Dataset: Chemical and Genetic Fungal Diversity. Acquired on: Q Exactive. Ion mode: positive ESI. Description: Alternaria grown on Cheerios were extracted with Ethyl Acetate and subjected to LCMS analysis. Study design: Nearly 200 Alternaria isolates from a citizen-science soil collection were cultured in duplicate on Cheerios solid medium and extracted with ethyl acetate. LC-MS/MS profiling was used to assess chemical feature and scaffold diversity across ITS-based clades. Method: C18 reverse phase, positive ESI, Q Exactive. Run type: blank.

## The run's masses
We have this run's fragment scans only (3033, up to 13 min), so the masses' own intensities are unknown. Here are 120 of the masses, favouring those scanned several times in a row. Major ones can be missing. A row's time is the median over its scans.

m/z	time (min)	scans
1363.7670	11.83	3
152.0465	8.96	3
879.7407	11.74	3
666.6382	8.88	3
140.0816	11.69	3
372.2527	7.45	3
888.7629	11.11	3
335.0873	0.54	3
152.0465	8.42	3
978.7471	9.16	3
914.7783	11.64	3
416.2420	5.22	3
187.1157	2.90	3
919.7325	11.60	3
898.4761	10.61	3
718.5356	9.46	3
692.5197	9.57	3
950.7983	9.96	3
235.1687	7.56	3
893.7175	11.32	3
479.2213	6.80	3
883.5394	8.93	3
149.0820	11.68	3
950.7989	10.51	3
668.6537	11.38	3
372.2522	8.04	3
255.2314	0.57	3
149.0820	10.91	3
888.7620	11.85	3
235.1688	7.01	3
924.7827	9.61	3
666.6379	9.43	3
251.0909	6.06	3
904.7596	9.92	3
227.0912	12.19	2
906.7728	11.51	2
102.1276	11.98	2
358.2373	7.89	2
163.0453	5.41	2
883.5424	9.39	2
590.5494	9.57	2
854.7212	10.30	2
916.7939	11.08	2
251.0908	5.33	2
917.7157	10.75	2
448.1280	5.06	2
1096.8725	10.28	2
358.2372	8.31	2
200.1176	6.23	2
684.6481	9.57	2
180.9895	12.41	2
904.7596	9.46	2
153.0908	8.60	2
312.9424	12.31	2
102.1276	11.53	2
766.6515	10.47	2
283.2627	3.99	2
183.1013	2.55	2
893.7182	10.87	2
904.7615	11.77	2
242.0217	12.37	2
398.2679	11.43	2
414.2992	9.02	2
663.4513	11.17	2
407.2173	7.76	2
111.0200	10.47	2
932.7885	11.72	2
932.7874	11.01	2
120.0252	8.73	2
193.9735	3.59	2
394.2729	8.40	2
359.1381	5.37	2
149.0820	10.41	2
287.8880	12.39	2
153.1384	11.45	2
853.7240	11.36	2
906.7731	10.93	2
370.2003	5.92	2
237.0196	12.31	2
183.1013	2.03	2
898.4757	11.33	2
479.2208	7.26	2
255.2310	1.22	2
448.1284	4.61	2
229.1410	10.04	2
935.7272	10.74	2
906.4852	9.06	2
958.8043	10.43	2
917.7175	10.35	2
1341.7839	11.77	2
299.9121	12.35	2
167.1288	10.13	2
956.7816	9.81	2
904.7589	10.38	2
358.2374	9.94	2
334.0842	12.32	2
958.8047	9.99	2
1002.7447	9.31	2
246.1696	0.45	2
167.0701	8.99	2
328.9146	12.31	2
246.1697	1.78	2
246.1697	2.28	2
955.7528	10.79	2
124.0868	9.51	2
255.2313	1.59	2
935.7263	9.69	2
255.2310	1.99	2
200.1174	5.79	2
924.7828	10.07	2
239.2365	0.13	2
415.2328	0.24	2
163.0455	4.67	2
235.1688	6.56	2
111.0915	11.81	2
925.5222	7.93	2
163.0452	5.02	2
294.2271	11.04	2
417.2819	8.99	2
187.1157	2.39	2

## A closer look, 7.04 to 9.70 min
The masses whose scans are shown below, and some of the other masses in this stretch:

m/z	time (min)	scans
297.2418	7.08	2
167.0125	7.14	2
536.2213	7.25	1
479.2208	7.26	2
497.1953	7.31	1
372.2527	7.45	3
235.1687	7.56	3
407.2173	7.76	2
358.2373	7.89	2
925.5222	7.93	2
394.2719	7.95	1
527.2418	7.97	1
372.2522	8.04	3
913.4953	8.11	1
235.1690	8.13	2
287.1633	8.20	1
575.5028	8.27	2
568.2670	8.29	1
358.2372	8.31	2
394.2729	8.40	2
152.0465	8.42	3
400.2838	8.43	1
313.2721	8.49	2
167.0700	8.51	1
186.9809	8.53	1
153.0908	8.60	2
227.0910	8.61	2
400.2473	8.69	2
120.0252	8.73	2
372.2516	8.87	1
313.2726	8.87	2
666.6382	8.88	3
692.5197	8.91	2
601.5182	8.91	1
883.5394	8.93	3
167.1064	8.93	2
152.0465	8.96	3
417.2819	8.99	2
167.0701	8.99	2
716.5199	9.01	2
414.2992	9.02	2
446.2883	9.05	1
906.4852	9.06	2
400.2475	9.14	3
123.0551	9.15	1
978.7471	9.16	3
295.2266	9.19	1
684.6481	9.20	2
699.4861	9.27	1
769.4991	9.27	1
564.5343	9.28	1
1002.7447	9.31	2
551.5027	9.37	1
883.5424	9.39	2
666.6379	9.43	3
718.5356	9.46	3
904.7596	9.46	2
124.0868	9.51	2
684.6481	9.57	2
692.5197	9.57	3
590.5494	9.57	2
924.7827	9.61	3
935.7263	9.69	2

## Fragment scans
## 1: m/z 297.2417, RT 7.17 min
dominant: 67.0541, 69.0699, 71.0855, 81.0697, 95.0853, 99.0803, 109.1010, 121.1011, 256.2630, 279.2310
Composition C18H33O3+; not identified further. May be an in-source fragment.
Annotated peaks: 279.2310 = C18H31O2+ (loss of H2O); 121.1011 = C9H13+; 109.1010 = C8H13+; 99.0803 = C6H11O+; 95.0853 = C7H11+; 81.0697 = C6H9+; 71.0855 = C5H11+; 69.0699 = C5H9+; 67.0541 = C5H7+

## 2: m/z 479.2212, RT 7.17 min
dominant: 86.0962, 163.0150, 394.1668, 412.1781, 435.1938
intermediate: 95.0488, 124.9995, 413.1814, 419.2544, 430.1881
Fragments with one fitting formula: 95.0488 C6H7O+, 86.0962 C5H12N+.

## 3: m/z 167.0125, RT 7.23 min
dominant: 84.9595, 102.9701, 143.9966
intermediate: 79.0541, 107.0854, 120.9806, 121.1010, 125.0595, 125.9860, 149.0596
Probably not a sample metabolite as such: calcium adduct ion, CaC5H7N2O2+. This scan alone may not settle the call.

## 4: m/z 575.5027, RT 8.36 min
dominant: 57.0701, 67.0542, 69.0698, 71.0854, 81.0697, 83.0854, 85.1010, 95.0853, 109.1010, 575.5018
Composition C37H67O4+; not identified further. Class: Glycerolipids.
Annotated peaks: 575.5018 = C37H67O4+ precursor; 109.1010 = C8H13+; 95.0853 = C7H11+; 85.1010 = C6H13+; 83.0854 = C6H11+; 81.0697 = C6H9+; 71.0854 = C5H11+; 69.0698 = C5H9+; 67.0542 = C5H7+; 57.0701 = C4H9+

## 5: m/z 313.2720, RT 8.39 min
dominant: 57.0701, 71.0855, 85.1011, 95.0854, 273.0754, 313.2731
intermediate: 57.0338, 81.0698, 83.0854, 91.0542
Composition C19H37O3+; not identified further.
Annotated peaks: 313.2731 = C19H37O3+ precursor; 95.0854 = C7H11+; 91.0542 = C7H7+; 85.1011 = C6H13+; 83.0854 = C6H11+; 81.0698 = C6H9+; 71.0855 = C5H11+; 57.0701 = C4H9+; 57.0338 = C3H5O+

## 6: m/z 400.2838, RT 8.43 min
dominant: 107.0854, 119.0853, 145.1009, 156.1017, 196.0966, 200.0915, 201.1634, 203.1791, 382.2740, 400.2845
Likely formula C25H37NO3 ([M+H]+, ion C25H38NO3+).
Annotated peaks: 400.2845 = C25H38NO3+ precursor; 382.2740 = C25H36NO2+ (loss of H2O); 203.1791 = C15H23+; 201.1634 = C15H21+; 196.0966 = C10H14NO3+; 156.1017 = C8H14NO2+; 145.1009 = C11H13+; 119.0853 = C9H11+; 107.0854 = C8H11+

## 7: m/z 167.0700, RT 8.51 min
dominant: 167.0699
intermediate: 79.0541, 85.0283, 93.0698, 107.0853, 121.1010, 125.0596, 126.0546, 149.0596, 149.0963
Formula only (level 4): ion C9H11O3+; adduct uncertain.
Annotated peaks: 167.0699 = C9H11O3+ precursor; 149.0596 = C9H9O2+ (loss of H2O); 125.0596 = C7H9O2+ (loss of C2H2O); 93.0698 = C7H9+ (loss of C2H2O3); 85.0283 = C4H5O2+ (loss of C5H6O); 79.0541 = C6H7+ (loss of C3H4O3)

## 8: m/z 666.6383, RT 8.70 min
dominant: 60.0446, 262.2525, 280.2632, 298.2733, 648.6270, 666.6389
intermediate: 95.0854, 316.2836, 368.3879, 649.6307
Likely formula C42H83NO4 ([M+H]+, ion C42H84NO4+). Class: Sphingolipids.
Annotated peaks: 666.6389 = C42H84NO4+ precursor; 648.6270 = C42H82NO3+ (loss of H2O); 368.3879 = C24H50NO+; 316.2836 = C18H38NO3+; 298.2733 = C18H36NO2+; 280.2632 = C18H34NO+; 262.2525 = C18H32N+; 95.0854 = C7H11+; 60.0446 = C2H6NO+

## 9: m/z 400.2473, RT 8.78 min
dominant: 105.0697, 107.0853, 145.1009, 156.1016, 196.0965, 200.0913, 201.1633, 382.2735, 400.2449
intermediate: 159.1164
Likely formula C24H33NO4 ([M+H]+, ion C24H34NO4+).
Ranked candidates for C24H33NO4 [M+H]+: CC=CC=CC1C=CC2CC(C)CCC2C1(C)C(=O)C1C(=O)NC(C(C)O)C1=O (0.17); CC=CC=CC1C=CC2CC(C)CCC2C1(C)C(=O)C1=C(O)C(CO)N(C)C1=O (in silico) (0.07); not listed (0.76)
Annotated peaks: 400.2449 = C24H34NO4+ precursor; 201.1633 = C15H21+; 200.0913 = C9H14NO4+; 196.0965 = C10H14NO3+; 159.1164 = C12H15+; 156.1016 = C8H14NO2+; 145.1009 = C11H13+; 107.0853 = C8H11+; 105.0697 = C8H9+

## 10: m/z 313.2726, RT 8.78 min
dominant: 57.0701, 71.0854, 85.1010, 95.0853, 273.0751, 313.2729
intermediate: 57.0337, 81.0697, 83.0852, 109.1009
Composition C19H37O3+; not identified further.
Annotated peaks: 313.2729 = C19H37O3+ precursor; 109.1009 = C8H13+; 95.0853 = C7H11+; 85.1010 = C6H13+; 83.0852 = C6H11+; 81.0697 = C6H9+; 71.0854 = C5H11+; 57.0701 = C4H9+; 57.0337 = C3H5O+

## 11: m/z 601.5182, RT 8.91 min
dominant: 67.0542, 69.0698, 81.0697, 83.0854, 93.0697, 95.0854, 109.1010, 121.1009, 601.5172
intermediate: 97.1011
Likely formula C39H70O5 ([M+H-H2O]+, ion C39H69O4+). Class: Glycerolipids.
Annotated peaks: 601.5172 = C39H69O4+ precursor; 121.1009 = C9H13+; 109.1010 = C8H13+; 97.1011 = C7H13+; 95.0854 = C7H11+; 93.0697 = C7H9+; 83.0854 = C6H11+; 81.0697 = C6H9+; 69.0698 = C5H9+; 67.0542 = C5H7+

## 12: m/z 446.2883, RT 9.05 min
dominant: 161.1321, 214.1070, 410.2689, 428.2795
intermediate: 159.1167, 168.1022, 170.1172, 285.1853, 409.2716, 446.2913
Likely formula C26H39NO5 ([M+H]+, ion C26H40NO5+).
Annotated peaks: 446.2913 = C26H40NO5+ precursor; 428.2795 = C26H38NO4+ (loss of H2O); 410.2689 = C26H36NO3+ (loss of 2 H2O); 285.1853 = C19H25O2+; 214.1070 = C10H16NO4+; 170.1172 = C9H16NO2+; 168.1022 = C9H14NO2+; 161.1321 = C12H17+; 159.1167 = C12H15+

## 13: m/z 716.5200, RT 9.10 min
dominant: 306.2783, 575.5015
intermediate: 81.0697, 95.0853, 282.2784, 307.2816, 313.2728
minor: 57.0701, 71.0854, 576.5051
Lipid PE 34:2 (C39H74NO8P, [M+H]+); chains and positions are not fixed.
Annotated peaks: 575.5015 = C37H67O4+; 313.2728 = C19H37O3+; 306.2783 = C20H36NO+; 282.2784 = C18H36NO+; 95.0853 = C7H11+; 81.0697 = C6H9+; 71.0854 = C5H11+; 57.0701 = C4H9+

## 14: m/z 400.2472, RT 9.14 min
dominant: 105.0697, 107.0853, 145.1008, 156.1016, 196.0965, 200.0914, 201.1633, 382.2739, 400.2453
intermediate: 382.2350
Likely formula C24H33NO4 ([M+H]+, ion C24H34NO4+).
Ranked candidates for C24H33NO4 [M+H]+: CC=CC=CC1C=CC2CC(C)CCC2C1(C)C(=O)C1C(=O)NC(C(C)O)C1=O (0.17); CC=CC=CC1C=CC2CC(C)CCC2C1(C)C(=O)C1=C(O)C(CO)N(C)C1=O (in silico) (0.07); not listed (0.76)
Annotated peaks: 400.2453 = C24H34NO4+ precursor; 201.1633 = C15H21+; 200.0914 = C9H14NO4+; 196.0965 = C10H14NO3+; 156.1016 = C8H14NO2+; 145.1008 = C11H13+; 107.0853 = C8H11+; 105.0697 = C8H9+

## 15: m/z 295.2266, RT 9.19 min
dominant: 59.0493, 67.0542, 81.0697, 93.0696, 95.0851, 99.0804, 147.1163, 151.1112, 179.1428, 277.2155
Likely formula C18H30O3 ([M+H]+, ion C18H31O3+). Class: Fatty Acyls.
Annotated peaks: 277.2155 = C18H29O2+ (loss of H2O); 179.1428 = C12H19O+; 151.1112 = C10H15O+; 147.1163 = C11H15+; 99.0804 = C6H11O+; 95.0851 = C7H11+; 93.0696 = C7H9+; 81.0697 = C6H9+; 67.0542 = C5H7+; 59.0493 = C3H7O+

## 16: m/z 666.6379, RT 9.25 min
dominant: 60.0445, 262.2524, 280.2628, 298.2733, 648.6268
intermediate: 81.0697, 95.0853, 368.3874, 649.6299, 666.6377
Composition C42H84NO4+; not identified further.
Annotated peaks: 666.6377 = C42H84NO4+ precursor; 648.6268 = C42H82NO3+ (loss of H2O); 368.3874 = C24H50NO+; 298.2733 = C18H36NO2+; 280.2628 = C18H34NO+; 262.2524 = C18H32N+; 95.0853 = C7H11+; 81.0697 = C6H9+; 60.0445 = C2H6NO+

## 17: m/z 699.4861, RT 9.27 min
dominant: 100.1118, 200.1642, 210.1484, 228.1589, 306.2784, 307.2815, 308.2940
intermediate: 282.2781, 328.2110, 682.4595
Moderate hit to Enniatin A, CCC(C)C1C(=O)OC(C(C)C)C(=O)N(C)C(C(C)CC)C(=O)OC(C(C)C)C(=O)N(C)C(C(C)CC)C(=O)OC(C(C)C)C(=O)N1C; C36H63N3O9 as [M+NH4]+. The formula is firmer than the structure.
Annotated peaks: 328.2110 = C17H30NO5+; 228.1589 = C12H22NO3+; 210.1484 = C12H20NO2+; 200.1642 = C11H22NO2+; 100.1118 = C6H14N+

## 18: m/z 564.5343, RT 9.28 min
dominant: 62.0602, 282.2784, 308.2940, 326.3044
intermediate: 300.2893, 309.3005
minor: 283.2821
Likely formula C36H69NO3 ([M+H]+, ion C36H70NO3+). Class: Fatty Acyls.
Ranked candidates for C36H69NO3 [M+H]+: N-hexadecanoyl-N-(2-hydroxyethyl)octadec-9-enamide, CCCCCCCCC=CCCCCCCCC(=O)N(CCO)C(=O)CCCCCCCCCCCCCCC (0.19); CCCCCCCCC=CCCCCCCCC(=O)NCCOC(=O)CCCCCCCCCCCCCCC (in silico) (0.10); CCCCCCCCC=CCCCCCCCC(=O)OCCNC(=O)CCCCCCCCCCCCCCC (in silico) (0.07); not listed (0.64)
Annotated peaks: 326.3044 = C20H40NO2+; 308.2940 = C20H38NO+; 300.2893 = C18H38NO2+; 282.2784 = C18H36NO+; 62.0602 = C2H8NO+

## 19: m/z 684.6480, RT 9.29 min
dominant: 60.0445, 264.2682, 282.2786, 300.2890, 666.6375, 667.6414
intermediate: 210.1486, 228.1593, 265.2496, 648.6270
Composition C42H86NO5+; not identified further. Class: Sphingolipids.
Annotated peaks: 666.6375 = C42H84NO4+ (loss of H2O); 648.6270 = C42H82NO3+ (loss of 2 H2O); 300.2890 = C18H38NO2+; 282.2786 = C18H36NO+; 264.2682 = C18H34N+; 228.1593 = C12H22NO3+; 210.1486 = C12H20NO2+; 60.0445 = C2H6NO+

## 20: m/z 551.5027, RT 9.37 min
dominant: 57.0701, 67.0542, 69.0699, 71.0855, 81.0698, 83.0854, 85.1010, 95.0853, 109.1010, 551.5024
Composition C35H67O4+; not identified further. Class: Glycerolipids.
Annotated peaks: 551.5024 = C35H67O4+ precursor; 109.1010 = C8H13+; 95.0853 = C7H11+; 85.1010 = C6H13+; 83.0854 = C6H11+; 81.0698 = C6H9+; 71.0855 = C5H11+; 69.0699 = C5H9+; 67.0542 = C5H7+; 57.0701 = C4H9+

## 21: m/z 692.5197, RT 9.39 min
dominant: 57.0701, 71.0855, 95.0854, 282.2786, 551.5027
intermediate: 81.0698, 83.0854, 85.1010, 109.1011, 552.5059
[M+H]+ of PE 32:0, C37H74NO8P (rule-based lipid annotation).
Annotated peaks: 551.5027 = C35H67O4+; 282.2786 = C18H36NO+; 109.1011 = C8H13+; 95.0854 = C7H11+; 85.1010 = C6H13+; 83.0854 = C6H11+; 81.0698 = C6H9+; 71.0855 = C5H11+; 57.0701 = C4H9+

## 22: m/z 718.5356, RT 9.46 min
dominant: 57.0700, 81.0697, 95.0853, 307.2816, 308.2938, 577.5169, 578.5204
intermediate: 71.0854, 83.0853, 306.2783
Lipid: PE 34:1 (C39H76NO8P, [M+H]+). Only the total of carbons and double bonds is known.
Annotated peaks: 577.5169 = C37H69O4+; 308.2938 = C20H38NO+; 306.2783 = C20H36NO+; 95.0853 = C7H11+; 83.0853 = C6H11+; 81.0697 = C6H9+; 71.0854 = C5H11+; 57.0700 = C4H9+

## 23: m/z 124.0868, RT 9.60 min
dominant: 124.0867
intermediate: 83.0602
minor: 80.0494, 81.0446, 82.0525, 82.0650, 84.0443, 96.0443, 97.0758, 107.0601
Composition C6H10N3+; not identified further.
Annotated peaks: 124.0867 = C6H10N3+ precursor; 107.0601 = C6H7N2+ (loss of NH3); 97.0758 = C5H9N2+ (loss of HCN); 83.0602 = C4H7N2+ (loss of C2H3N); 82.0650 = C5H8N+ (loss of CH2N2); 81.0446 = C4H5N2+ (loss of C2H5N); 80.0494 = C5H6N+ (loss of CH4N2)

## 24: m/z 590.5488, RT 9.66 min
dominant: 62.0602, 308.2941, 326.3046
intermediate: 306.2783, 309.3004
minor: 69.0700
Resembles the [M+H-H2O]+ spectrum of Cer 36:2;O2 (m/z 546.5245); the precursor differs by +C2H4O. Ion formula C38H72NO3+. The formula is firmer than the structure.
Annotated peaks: 326.3046 = C20H40NO2+; 308.2941 = C20H38NO+

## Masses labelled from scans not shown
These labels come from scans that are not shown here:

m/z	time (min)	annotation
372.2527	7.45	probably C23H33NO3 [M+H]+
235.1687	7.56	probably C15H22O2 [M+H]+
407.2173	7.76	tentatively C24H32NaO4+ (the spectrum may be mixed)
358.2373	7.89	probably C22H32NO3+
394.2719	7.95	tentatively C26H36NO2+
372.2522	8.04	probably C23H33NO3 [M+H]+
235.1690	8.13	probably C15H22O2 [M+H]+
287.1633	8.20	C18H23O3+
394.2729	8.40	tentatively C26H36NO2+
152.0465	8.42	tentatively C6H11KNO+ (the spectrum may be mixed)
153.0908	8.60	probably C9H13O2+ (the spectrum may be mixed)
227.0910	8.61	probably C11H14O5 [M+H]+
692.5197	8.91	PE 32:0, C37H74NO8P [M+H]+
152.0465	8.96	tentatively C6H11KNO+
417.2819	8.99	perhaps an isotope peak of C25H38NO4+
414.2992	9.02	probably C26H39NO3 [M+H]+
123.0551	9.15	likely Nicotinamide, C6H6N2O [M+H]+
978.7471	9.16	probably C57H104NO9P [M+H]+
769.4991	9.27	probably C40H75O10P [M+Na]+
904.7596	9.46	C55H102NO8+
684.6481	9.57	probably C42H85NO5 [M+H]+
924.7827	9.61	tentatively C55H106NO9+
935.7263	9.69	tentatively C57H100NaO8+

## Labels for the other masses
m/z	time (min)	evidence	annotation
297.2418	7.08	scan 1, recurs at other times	C18H33O3+ (perhaps background, or a peak's tail)
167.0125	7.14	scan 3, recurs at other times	probably a calcium adduct ion (perhaps background, or a peak's tail)
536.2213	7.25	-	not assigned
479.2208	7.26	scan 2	not assigned
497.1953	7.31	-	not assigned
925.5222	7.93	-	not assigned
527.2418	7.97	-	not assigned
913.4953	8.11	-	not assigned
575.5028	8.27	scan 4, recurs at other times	C37H67O4+ (perhaps background, or a peak's tail)
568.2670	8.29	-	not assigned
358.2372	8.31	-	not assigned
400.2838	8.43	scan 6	probably C25H37NO3 [M+H]+
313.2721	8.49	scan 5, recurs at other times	C19H37O3+ (perhaps background, or a peak's tail)
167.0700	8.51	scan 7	C9H11O3+
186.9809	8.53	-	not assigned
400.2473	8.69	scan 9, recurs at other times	probably C24H33NO4 [M+H]+ (perhaps background, or a peak's tail)
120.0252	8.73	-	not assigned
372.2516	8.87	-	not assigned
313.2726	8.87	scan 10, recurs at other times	C19H37O3+ (perhaps background, or a peak's tail)
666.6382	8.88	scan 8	probably C42H83NO4 [M+H]+
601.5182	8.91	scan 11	probably C39H70O5 [M+H-H2O]+
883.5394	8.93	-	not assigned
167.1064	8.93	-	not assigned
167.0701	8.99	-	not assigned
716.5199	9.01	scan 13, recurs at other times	PE 34:2, C39H74NO8P [M+H]+ (perhaps background, or a peak's tail)
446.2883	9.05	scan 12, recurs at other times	probably C26H39NO5 [M+H]+ (perhaps background, or a peak's tail)
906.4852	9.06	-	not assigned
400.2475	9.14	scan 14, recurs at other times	probably C24H33NO4 [M+H]+ (perhaps background, or a peak's tail)
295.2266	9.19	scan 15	probably C18H30O3 [M+H]+
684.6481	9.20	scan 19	C42H86NO5+
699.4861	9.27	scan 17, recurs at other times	tentatively Enniatin A or an isomer, C36H63N3O9 [M+NH4]+ (perhaps background, or a peak's tail)
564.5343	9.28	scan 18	probably C36H69NO3 [M+H]+
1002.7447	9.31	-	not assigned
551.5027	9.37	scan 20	C35H67O4+
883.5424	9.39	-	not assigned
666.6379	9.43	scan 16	C42H84NO4+
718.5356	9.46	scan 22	PE 34:1, C39H76NO8P [M+H]+
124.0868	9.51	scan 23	C6H10N3+
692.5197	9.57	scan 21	PE 32:0, C37H74NO8P [M+H]+
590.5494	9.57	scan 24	C38H72NO3+